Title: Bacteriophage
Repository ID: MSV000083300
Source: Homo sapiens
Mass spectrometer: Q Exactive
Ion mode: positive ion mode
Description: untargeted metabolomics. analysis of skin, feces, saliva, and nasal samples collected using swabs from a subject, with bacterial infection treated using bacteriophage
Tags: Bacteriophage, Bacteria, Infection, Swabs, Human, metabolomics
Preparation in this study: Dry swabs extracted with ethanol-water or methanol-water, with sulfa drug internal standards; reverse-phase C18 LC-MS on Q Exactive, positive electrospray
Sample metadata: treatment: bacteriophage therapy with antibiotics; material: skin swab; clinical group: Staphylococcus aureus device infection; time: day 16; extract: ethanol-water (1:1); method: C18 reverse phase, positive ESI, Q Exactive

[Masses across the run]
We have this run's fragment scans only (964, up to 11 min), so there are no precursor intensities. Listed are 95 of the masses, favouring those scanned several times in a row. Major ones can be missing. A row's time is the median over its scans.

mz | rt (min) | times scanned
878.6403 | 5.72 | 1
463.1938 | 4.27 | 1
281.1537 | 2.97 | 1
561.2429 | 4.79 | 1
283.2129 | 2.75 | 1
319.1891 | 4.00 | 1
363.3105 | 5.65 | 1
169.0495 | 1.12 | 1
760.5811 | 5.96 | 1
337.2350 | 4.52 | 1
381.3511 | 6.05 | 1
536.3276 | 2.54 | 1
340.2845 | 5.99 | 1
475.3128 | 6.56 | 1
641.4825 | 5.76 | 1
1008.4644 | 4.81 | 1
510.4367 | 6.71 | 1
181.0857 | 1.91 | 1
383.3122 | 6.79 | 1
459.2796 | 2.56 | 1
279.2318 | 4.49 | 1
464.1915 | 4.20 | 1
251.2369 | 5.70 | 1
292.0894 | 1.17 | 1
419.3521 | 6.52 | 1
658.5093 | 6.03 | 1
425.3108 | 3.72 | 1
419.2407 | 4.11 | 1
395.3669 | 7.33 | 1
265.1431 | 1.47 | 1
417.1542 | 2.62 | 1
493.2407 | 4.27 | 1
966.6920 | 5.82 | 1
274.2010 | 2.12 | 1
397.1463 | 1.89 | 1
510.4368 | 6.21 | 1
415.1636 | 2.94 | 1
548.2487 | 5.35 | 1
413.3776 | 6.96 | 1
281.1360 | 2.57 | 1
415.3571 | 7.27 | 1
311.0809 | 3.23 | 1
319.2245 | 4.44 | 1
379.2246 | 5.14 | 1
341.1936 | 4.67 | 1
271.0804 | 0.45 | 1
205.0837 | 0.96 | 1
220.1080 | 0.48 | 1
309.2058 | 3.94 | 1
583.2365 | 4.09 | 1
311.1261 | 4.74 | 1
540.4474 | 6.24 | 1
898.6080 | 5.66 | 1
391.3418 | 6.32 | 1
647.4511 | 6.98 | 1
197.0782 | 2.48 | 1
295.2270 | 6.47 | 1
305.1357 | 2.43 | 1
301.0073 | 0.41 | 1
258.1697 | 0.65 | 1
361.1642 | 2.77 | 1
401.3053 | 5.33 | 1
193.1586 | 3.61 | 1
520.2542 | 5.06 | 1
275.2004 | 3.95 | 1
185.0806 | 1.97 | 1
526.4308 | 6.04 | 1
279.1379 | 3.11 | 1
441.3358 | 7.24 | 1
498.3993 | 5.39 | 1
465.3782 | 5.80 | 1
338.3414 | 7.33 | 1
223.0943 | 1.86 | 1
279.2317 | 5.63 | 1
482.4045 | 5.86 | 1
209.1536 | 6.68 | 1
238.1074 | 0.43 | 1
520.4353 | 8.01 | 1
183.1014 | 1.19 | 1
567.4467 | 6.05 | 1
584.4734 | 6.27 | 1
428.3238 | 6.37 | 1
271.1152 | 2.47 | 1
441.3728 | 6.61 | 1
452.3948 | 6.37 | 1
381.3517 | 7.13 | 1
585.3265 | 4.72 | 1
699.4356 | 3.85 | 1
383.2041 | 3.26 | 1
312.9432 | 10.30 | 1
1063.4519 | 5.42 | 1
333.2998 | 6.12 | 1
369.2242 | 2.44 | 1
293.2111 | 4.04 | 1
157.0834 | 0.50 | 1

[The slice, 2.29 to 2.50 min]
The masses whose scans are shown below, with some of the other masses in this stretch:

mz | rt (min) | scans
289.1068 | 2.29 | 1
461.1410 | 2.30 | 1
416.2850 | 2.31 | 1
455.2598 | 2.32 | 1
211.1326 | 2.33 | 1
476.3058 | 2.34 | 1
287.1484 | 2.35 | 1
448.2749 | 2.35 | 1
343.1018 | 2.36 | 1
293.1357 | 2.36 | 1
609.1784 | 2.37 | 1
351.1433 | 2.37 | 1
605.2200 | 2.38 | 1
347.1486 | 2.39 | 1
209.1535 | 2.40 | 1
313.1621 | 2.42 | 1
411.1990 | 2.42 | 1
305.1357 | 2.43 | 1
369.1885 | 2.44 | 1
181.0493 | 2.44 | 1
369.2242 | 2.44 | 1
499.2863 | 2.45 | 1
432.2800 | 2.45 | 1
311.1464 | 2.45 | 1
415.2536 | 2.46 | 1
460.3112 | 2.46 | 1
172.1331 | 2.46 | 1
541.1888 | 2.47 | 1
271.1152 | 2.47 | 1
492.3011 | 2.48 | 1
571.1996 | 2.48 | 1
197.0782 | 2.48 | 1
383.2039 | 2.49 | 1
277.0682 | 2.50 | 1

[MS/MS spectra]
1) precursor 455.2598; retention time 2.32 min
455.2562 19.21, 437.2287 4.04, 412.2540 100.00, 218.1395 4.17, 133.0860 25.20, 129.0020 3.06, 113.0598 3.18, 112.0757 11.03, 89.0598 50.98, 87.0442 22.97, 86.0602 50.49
Precursor loses HNCO to 412.2540. Formula candidates: C19H39N2O10+, score 0.56. Under C19H39N2O10+: fragment formulas: 412.2540 C18H38NO9+, 218.1395 C10H20NO4+, 133.0860 C6H13O3+, 112.0757 C6H10NO+, 89.0598 C4H9O2+, 87.0442 C4H7O2+, 86.0602 C4H8NO+.

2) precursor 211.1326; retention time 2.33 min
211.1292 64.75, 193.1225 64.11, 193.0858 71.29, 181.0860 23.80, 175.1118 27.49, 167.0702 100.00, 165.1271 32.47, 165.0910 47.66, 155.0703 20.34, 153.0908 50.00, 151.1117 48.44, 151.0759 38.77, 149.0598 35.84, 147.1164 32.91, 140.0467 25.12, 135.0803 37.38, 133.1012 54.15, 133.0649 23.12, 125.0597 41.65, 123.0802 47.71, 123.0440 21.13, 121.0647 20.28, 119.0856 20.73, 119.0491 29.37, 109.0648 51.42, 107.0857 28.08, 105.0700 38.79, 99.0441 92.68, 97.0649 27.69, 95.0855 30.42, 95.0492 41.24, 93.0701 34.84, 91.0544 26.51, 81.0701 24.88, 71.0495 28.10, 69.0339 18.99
Precursor loses H2O to 193.1225, C2H6O to 165.0910, C2H4O2 to 151.1117, CH2O2 + H2O to 147.1164. Small ions: 167.0702 C9H11O3+, 165.1271 C11H17O+, 165.0910 C10H13O2+, 155.0703 C8H11O3+, 151.1117 C10H15O+, 151.0759 C9H11O2+, 147.1164 C11H15+, 135.0803 C9H11O+, 133.1012 C10H13+, 125.0597 C7H9O2+, 123.0802 C8H11O+, 123.0440 C7H7O2+, 121.0647 C8H9O+, 119.0856 C9H11+, 109.0648 C7H9O+, 107.0857 C8H11+, 105.0700 C8H9+, 99.0441 C5H7O2+, 97.0649 C6H9O+, 95.0855 C7H11+, 95.0492 C6H7O+, 93.0701 C7H9+, 91.0544 C7H7+, 81.0701 C6H9+, 71.0495 C4H7O+, 69.0339 C4H5O+. Commonly read as 91.0544 (benzyl or tropylium), though other structures fit.

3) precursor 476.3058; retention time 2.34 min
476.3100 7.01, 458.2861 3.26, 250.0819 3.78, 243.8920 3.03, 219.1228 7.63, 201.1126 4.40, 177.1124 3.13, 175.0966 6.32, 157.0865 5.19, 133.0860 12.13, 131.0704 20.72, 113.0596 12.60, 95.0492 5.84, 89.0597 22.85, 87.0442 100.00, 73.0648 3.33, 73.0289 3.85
Likely decaethylene glycol, OCCOCCOCCOCCOCCOCCOCCOCCOCCOCCO (C20H42O11, [M+NH4]+). Class: Organooxygen compounds.
Ranked candidates for C20H42O11 [M+NH4]+:
decaethylene glycol, OCCOCCOCCOCCOCCOCCOCCOCCOCCOCCO: 0.72
COC(COCCOCCOCCOCCOCCOCCOCCOCCO)OC: 0.03
none of these: 0.25
Peaks:
87.0442 C4H7O2+
89.0597 C4H9O2+ (*CCOCCO)
95.0492 C6H7O+
113.0596 C6H9O2+
131.0704 C6H11O3+
133.0860 C6H13O3+ (*CCOCCOCCO)
157.0865 C8H13O3+
175.0966 C8H15O4+
201.1126 C10H17O4+
219.1228 C10H19O5+
476.3100 C20H46NO11+ precursor

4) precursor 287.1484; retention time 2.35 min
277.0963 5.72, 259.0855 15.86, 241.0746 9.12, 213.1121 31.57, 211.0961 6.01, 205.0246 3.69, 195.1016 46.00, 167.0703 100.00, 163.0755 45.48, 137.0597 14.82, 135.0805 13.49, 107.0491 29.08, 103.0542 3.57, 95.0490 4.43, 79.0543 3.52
[M+H]+ of C14H22O6; best candidate, uncertain: COc1cc(CCCO)cc(OC)c1OC(CO)CO.
Ranked candidates for C14H22O6 [M+H]+:
COc1cc(CCCO)cc(OC)c1OC(CO)CO: 0.66
none of these: 0.34
Peaks:
95.0490 C6H7O+
107.0491 C7H7O+
135.0805 C9H11O+
137.0597 C8H9O2+
167.0703 C9H11O3+
195.1016 C11H15O3+ (loss of C3H8O3)
211.0961 C11H15O4+ (loss of C3H8O2)
213.1121 C11H17O4+ (loss of C3H6O2)

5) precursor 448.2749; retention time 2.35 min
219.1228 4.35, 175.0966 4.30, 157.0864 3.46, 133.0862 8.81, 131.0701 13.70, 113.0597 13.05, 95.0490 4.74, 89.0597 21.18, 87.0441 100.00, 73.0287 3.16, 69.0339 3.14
Best ion formula, uncertain: C18H42NO11+.
Peaks:
87.0441 C4H7O2+
89.0597 C4H9O2+
95.0490 C6H7O+
113.0597 C6H9O2+
131.0701 C6H11O3+
133.0862 C6H13O3+
175.0966 C8H15O4+
219.1228 C10H19O5+

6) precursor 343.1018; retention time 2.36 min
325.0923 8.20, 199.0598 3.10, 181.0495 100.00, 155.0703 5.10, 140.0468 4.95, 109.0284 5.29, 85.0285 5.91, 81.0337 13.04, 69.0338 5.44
[M+H-H2O]+ of C15H20O10; a weak lead is COc1cc(C(=O)OCC2OC(O)C(O)C(O)C2O)cc(OC)c1O or something close to it. Class: Tannins.
Peaks:
69.0338 C4H5O+
81.0337 C5H5O+
85.0285 C4H5O2+
109.0284 C6H5O2+
155.0703 C8H11O3+
181.0495 C9H9O4+
325.0923 C15H17O8+ (loss of H2O)

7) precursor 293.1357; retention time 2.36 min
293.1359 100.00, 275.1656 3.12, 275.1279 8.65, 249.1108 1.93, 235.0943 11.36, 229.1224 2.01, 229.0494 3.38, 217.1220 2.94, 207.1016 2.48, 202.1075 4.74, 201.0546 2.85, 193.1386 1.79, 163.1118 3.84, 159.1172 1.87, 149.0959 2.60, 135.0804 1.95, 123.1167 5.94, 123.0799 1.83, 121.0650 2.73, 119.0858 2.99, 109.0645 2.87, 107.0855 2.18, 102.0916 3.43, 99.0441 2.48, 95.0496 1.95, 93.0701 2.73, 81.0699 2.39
Ion C14H22NaO5+, likely [M+Na]+ of C14H22O5; structure open. A better scan would help confirm this.
Peaks:
81.0699 C6H9+
93.0701 C7H9+
95.0496 C6H7O+
99.0441 C5H7O2+
107.0855 C8H11+
109.0645 C7H9O+
119.0858 C9H11+
121.0650 C8H9O+
123.0799 C8H11O+
123.1167 C9H15+
135.0804 C9H11O+
149.0959 C10H13O+
159.1172 C12H15+
163.1118 C11H15O+
207.1016 C12H15O3+
217.1220 C14H17O2+
235.0943 C11H16NaO4+ (loss of C3H6O)
293.1359 C14H22NaO5+ precursor

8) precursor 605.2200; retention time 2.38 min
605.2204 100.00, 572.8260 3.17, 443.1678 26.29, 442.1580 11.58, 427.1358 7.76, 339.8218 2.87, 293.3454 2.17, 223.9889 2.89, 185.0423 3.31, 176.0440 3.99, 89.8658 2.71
Ion C28H38NaO13+, likely [M+Na]+ of C28H38O13; structure open.
Ranked candidates for C28H38O13 [M+Na]+:
COc1cc(C2c3cc(OC)c(OC4OC(CO)C(O)C(O)C4O)c(OC)c3CC(CO)C2CO)cc(OC)c1O: 0.17
5,5'-Dimethoxylariciresinol 4-O-glucoside, COc1cc(CC2COC(c3cc(OC)c(OC4OC(CO)C(O)C(O)C4O)c(OC)c3)C2CO)cc(OC)c1O: 0.05
none of these: 0.78
Peaks:
176.0440 C8H9NaO3+•
185.0423 C6H10NaO5+
427.1358 C21H24NaO8+
443.1678 C22H28NaO8+
605.2204 C28H38NaO13+ precursor

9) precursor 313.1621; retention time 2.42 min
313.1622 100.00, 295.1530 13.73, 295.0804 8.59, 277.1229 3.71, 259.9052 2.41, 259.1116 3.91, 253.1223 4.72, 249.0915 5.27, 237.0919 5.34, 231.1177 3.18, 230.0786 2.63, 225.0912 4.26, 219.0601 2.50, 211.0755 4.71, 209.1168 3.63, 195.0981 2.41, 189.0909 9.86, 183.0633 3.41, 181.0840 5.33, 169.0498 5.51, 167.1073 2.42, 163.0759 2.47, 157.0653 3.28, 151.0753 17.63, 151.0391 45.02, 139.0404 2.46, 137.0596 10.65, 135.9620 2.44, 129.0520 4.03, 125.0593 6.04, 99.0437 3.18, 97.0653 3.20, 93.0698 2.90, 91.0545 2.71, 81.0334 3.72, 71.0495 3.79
Best ion formula, uncertain: C14H26NaO6+.
Peaks:
71.0495 C4H7O+
81.0334 C5H5O+
91.0545 C7H7+
93.0698 C7H9+
97.0653 C6H9O+
99.0437 C5H7O2+
125.0593 C7H9O2+
129.0520 C4H10NaO3+
137.0596 C8H9O2+
151.0391 C8H7O3+
151.0753 C9H11O2+
157.0653 C11H9O+
163.0759 C10H11O2+
167.1073 C10H15O2+
169.0498 C8H9O4+
181.0840 C8H14NaO3+
183.0633 C7H12NaO4+
189.0909 C12H13O2+
209.1168 C12H17O3+
313.1622 C14H26NaO6+ precursor

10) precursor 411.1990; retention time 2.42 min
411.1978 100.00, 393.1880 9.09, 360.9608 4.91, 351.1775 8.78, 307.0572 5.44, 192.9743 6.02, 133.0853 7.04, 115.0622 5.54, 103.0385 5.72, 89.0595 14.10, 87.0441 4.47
Best ion formula, uncertain: C19H32NaO8+.
Peaks:
87.0441 C4H7O2+
89.0595 C4H9O2+
103.0385 C4H7O3+
133.0853 C6H13O3+
351.1775 C17H28NaO6+ (loss of C2H4O2)
393.1880 C19H30NaO7+ (loss of H2O)
411.1978 C19H32NaO8+ precursor

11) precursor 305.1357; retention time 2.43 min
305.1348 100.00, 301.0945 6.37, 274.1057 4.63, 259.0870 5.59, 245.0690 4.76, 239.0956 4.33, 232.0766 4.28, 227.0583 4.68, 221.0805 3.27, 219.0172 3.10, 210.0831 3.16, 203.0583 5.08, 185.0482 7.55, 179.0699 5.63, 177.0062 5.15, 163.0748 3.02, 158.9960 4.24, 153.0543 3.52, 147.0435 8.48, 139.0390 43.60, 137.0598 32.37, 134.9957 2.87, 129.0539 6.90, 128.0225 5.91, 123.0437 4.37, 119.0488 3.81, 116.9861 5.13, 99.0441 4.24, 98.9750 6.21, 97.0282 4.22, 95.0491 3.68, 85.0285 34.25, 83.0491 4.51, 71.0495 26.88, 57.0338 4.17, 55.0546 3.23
Ion C15H22NaO5+, likely [M+Na]+ of C15H22O5; structure open.
Peaks:
55.0546 C4H7+
57.0338 C3H5O+
71.0495 C4H7O+
83.0491 C5H7O+
85.0285 C4H5O2+
95.0491 C6H7O+
97.0282 C5H5O2+
99.0441 C5H7O2+
119.0488 C8H7O+
123.0437 C7H7O2+
128.0225 C7H5NaO+•
129.0539 C6H9O3+
137.0598 C8H9O2+
139.0390 C7H7O3+
147.0435 C9H7O2+
153.0543 C8H9O3+
163.0748 C10H11O2+
179.0699 C10H11O3+
221.0805 C12H13O4+
305.1348 C15H22NaO5+ precursor

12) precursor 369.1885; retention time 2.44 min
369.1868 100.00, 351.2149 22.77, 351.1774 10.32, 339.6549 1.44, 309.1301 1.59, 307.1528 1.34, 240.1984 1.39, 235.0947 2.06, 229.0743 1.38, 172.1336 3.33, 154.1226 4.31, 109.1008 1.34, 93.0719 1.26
Best ion formula, uncertain: C17H30NaO7+. A better scan would help confirm this.

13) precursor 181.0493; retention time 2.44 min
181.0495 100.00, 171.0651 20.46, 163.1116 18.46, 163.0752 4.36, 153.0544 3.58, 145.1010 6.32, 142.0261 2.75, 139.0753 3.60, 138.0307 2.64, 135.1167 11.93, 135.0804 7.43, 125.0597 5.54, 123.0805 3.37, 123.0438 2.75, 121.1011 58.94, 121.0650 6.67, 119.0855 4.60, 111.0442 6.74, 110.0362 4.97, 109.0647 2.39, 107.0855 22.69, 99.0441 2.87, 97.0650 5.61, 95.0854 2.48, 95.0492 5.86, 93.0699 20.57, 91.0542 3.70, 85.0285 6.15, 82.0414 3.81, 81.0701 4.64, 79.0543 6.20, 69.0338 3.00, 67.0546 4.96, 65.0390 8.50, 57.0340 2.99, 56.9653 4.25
Composition C9H9O4+; not identified further.

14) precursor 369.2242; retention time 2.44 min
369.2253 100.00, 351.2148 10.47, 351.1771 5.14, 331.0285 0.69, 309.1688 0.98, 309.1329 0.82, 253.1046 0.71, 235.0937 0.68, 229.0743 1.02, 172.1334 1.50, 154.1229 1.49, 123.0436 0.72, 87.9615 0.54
Ion C18H34NaO6+, likely [M+Na]+ of C18H34O6; structure open.
Peaks:
123.0436 C7H7O2+
253.1046 C11H18NaO5+
351.2148 C18H32NaO5+ (loss of H2O)
369.2253 C18H34NaO6+ precursor

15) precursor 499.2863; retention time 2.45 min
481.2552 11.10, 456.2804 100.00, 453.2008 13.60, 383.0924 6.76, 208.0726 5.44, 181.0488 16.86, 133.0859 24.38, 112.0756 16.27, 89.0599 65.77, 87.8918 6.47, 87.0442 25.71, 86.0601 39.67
Precursor loses HNCO to 456.2804. Small ions: 133.0859 C6H13O3+, 112.0756 C6H10NO+, 89.0599 C4H9O2+, 87.0442 C4H7O2+, 86.0601 C4H8NO+. Commonly read as 133.0859 (polyethylene glycol unit), 89.0599 (polyethylene glycol unit), though other structures fit. Formula candidates: C21H43N2O11+, score 0.19.

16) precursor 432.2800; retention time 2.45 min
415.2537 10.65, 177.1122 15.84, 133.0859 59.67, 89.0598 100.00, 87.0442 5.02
Likely Nonaethylene glycol, OCCOCCOCCOCCOCCOCCOCCOCCOCCO (C18H38O10, [M+NH4]+). Class: Organooxygen compounds.
Ranked candidates for C18H38O10 [M+NH4]+:
Nonaethylene glycol, OCCOCCOCCOCCOCCOCCOCCOCCOCCO: 0.88
none of these: 0.12
Peaks:
87.0442 C4H7O2+
89.0598 C4H9O2+ (*CCOCCO)
133.0859 C6H13O3+ (*CCOCCOCCO)
177.1122 C8H17O4+ (*CCOCCOCCOCCO)
415.2537 C18H39O10+ (loss of NH3)

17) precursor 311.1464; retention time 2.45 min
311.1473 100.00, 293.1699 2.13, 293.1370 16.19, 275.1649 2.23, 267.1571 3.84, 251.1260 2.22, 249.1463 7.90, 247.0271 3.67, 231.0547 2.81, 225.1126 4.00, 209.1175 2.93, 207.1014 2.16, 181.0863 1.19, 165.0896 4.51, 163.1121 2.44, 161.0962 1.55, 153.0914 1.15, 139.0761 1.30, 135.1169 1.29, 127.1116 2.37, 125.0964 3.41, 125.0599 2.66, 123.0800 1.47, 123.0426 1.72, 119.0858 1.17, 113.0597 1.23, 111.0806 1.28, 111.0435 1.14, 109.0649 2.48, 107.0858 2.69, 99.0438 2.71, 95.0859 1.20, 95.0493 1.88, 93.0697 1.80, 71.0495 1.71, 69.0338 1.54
Ion C14H24NaO6+, likely [M+Na]+ of C14H24O6; structure open.
Peaks:
69.0338 C4H5O+
71.0495 C4H7O+
93.0697 C7H9+
95.0493 C6H7O+
95.0859 C7H11+
99.0438 C5H7O2+
107.0858 C8H11+
109.0649 C7H9O+
111.0435 C6H7O2+
111.0806 C7H11O+
113.0597 C6H9O2+
119.0858 C9H11+
123.0426 C5H8NaO2+
123.0800 C8H11O+
125.0599 C7H9O2+
125.0964 C8H13O+
127.1116 C8H15O+
135.1169 C10H15+
139.0761 C8H11O2+
153.0914 C9H13O2+
161.0962 C11H13O+
163.1121 C11H15O+
165.0896 C8H14NaO2+
181.0863 C10H13O3+
207.1014 C12H15O3+
209.1175 C12H17O3+
225.1126 C12H17O4+
249.1463 C13H22NaO3+ (loss of CH2O3)
251.1260 C12H20NaO4+ (loss of C2H4O2)
267.1571 C13H24NaO4+ (loss of CO2)
293.1370 C14H22NaO5+ (loss of H2O)
311.1473 C14H24NaO6+ precursor

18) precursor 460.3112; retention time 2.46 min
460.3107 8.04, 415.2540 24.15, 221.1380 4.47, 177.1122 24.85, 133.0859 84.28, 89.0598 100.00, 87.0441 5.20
[M+NH4]+ of C20H42O10; best candidate, uncertain: PEG-10EO, CCOCCOCCOCCOCCOCCOCCOCCOCCOCCO. Class: Organooxygen compounds.
Ranked candidates for C20H42O10 [M+NH4]+:
PEG-10EO, CCOCCOCCOCCOCCOCCOCCOCCOCCOCCO: 0.55
none of these: 0.45
Peaks:
87.0441 C4H7O2+
89.0598 C4H9O2+
133.0859 C6H13O3+
177.1122 C8H17O4+
221.1380 C10H21O5+
415.2540 C18H39O10+ (loss of C2H7N)
460.3107 C20H46NO10+ precursor

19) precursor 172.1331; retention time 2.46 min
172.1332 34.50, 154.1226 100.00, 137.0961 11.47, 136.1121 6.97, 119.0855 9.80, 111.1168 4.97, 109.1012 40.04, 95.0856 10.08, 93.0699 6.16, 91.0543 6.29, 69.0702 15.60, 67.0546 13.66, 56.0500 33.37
Ion C9H18NO2+, likely [M+H]+ of C9H17NO2; structure open.
Peaks:
56.0500 C3H6N+
67.0546 C5H7+
69.0702 C5H9+
91.0543 C7H7+
93.0699 C7H9+
95.0856 C7H11+ (loss of C2H7NO2)
109.1012 C8H13+ (loss of CH5NO2)
111.1168 C8H15+ (loss of CH3NO2)
119.0855 C9H11+ (loss of 2 H2O + NH3)
136.1121 C9H14N+ (loss of 2 H2O)
137.0961 C9H13O+ (loss of H2O + NH3)
154.1226 C9H16NO+ (loss of H2O)
172.1332 C9H18NO2+ precursor

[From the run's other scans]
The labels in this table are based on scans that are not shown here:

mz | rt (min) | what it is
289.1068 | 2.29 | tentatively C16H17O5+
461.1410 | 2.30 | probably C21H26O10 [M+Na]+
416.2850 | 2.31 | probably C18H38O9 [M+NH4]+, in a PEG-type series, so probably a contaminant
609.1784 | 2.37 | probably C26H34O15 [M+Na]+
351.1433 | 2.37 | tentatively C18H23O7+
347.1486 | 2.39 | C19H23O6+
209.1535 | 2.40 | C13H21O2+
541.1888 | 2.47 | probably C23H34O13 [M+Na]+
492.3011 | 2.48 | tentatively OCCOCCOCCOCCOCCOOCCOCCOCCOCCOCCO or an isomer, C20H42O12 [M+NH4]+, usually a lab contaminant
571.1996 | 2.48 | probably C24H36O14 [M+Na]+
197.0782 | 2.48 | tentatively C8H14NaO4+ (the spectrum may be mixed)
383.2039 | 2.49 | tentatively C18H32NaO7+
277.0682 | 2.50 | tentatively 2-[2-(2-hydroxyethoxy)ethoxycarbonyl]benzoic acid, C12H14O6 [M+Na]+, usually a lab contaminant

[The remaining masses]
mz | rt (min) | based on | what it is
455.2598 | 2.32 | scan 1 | unknown
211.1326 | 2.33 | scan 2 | unknown
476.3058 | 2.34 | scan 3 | likely decaethylene glycol, C20H42O11 [M+NH4]+, usually a lab contaminant
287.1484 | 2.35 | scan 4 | tentatively COc1cc(CCCO)cc(OC)c1OC(CO)CO, C14H22O6 [M+H]+
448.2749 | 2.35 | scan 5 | tentatively C18H42NO11+, in a PEG-type series, so probably a contaminant
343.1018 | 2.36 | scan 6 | tentatively COc1cc(C(=O)OCC2OC(O)C(O)C(O)C2O)cc(OC)c1O or an isomer, C15H20O10 [M+H-H2O]+
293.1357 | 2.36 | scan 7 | probably C14H22O5 [M+Na]+
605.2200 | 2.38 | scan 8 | probably C28H38O13 [M+Na]+
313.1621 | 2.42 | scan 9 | tentatively C14H26NaO6+
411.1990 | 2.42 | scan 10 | tentatively C19H32NaO8+
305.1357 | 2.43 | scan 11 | probably C15H22O5 [M+Na]+
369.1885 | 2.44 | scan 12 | tentatively C17H30NaO7+
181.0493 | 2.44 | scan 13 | probably C9H9O4+
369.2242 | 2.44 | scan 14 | probably C18H34O6 [M+Na]+
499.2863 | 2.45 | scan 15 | unknown
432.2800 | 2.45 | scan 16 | likely Nonaethylene glycol, C18H38O10 [M+NH4]+, usually a lab contaminant
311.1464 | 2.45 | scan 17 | probably C14H24O6 [M+Na]+
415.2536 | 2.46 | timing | probably [M+H]+ of the molecule that gives 432.2800 (likely Nonaethylene glycol), usually a lab contaminant
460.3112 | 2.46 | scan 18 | tentatively PEG-10EO, C20H42O10 [M+NH4]+, usually a lab contaminant
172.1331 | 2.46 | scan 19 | probably C9H17NO2 [M+H]+
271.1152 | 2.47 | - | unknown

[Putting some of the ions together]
- At 2.45 min, 2 masses probably come from one molecule, likely Nonaethylene glycol (C18H38O10), usually a lab contaminant: 432.2800 [M+NH4]+ and 415.2536 [M+H]+.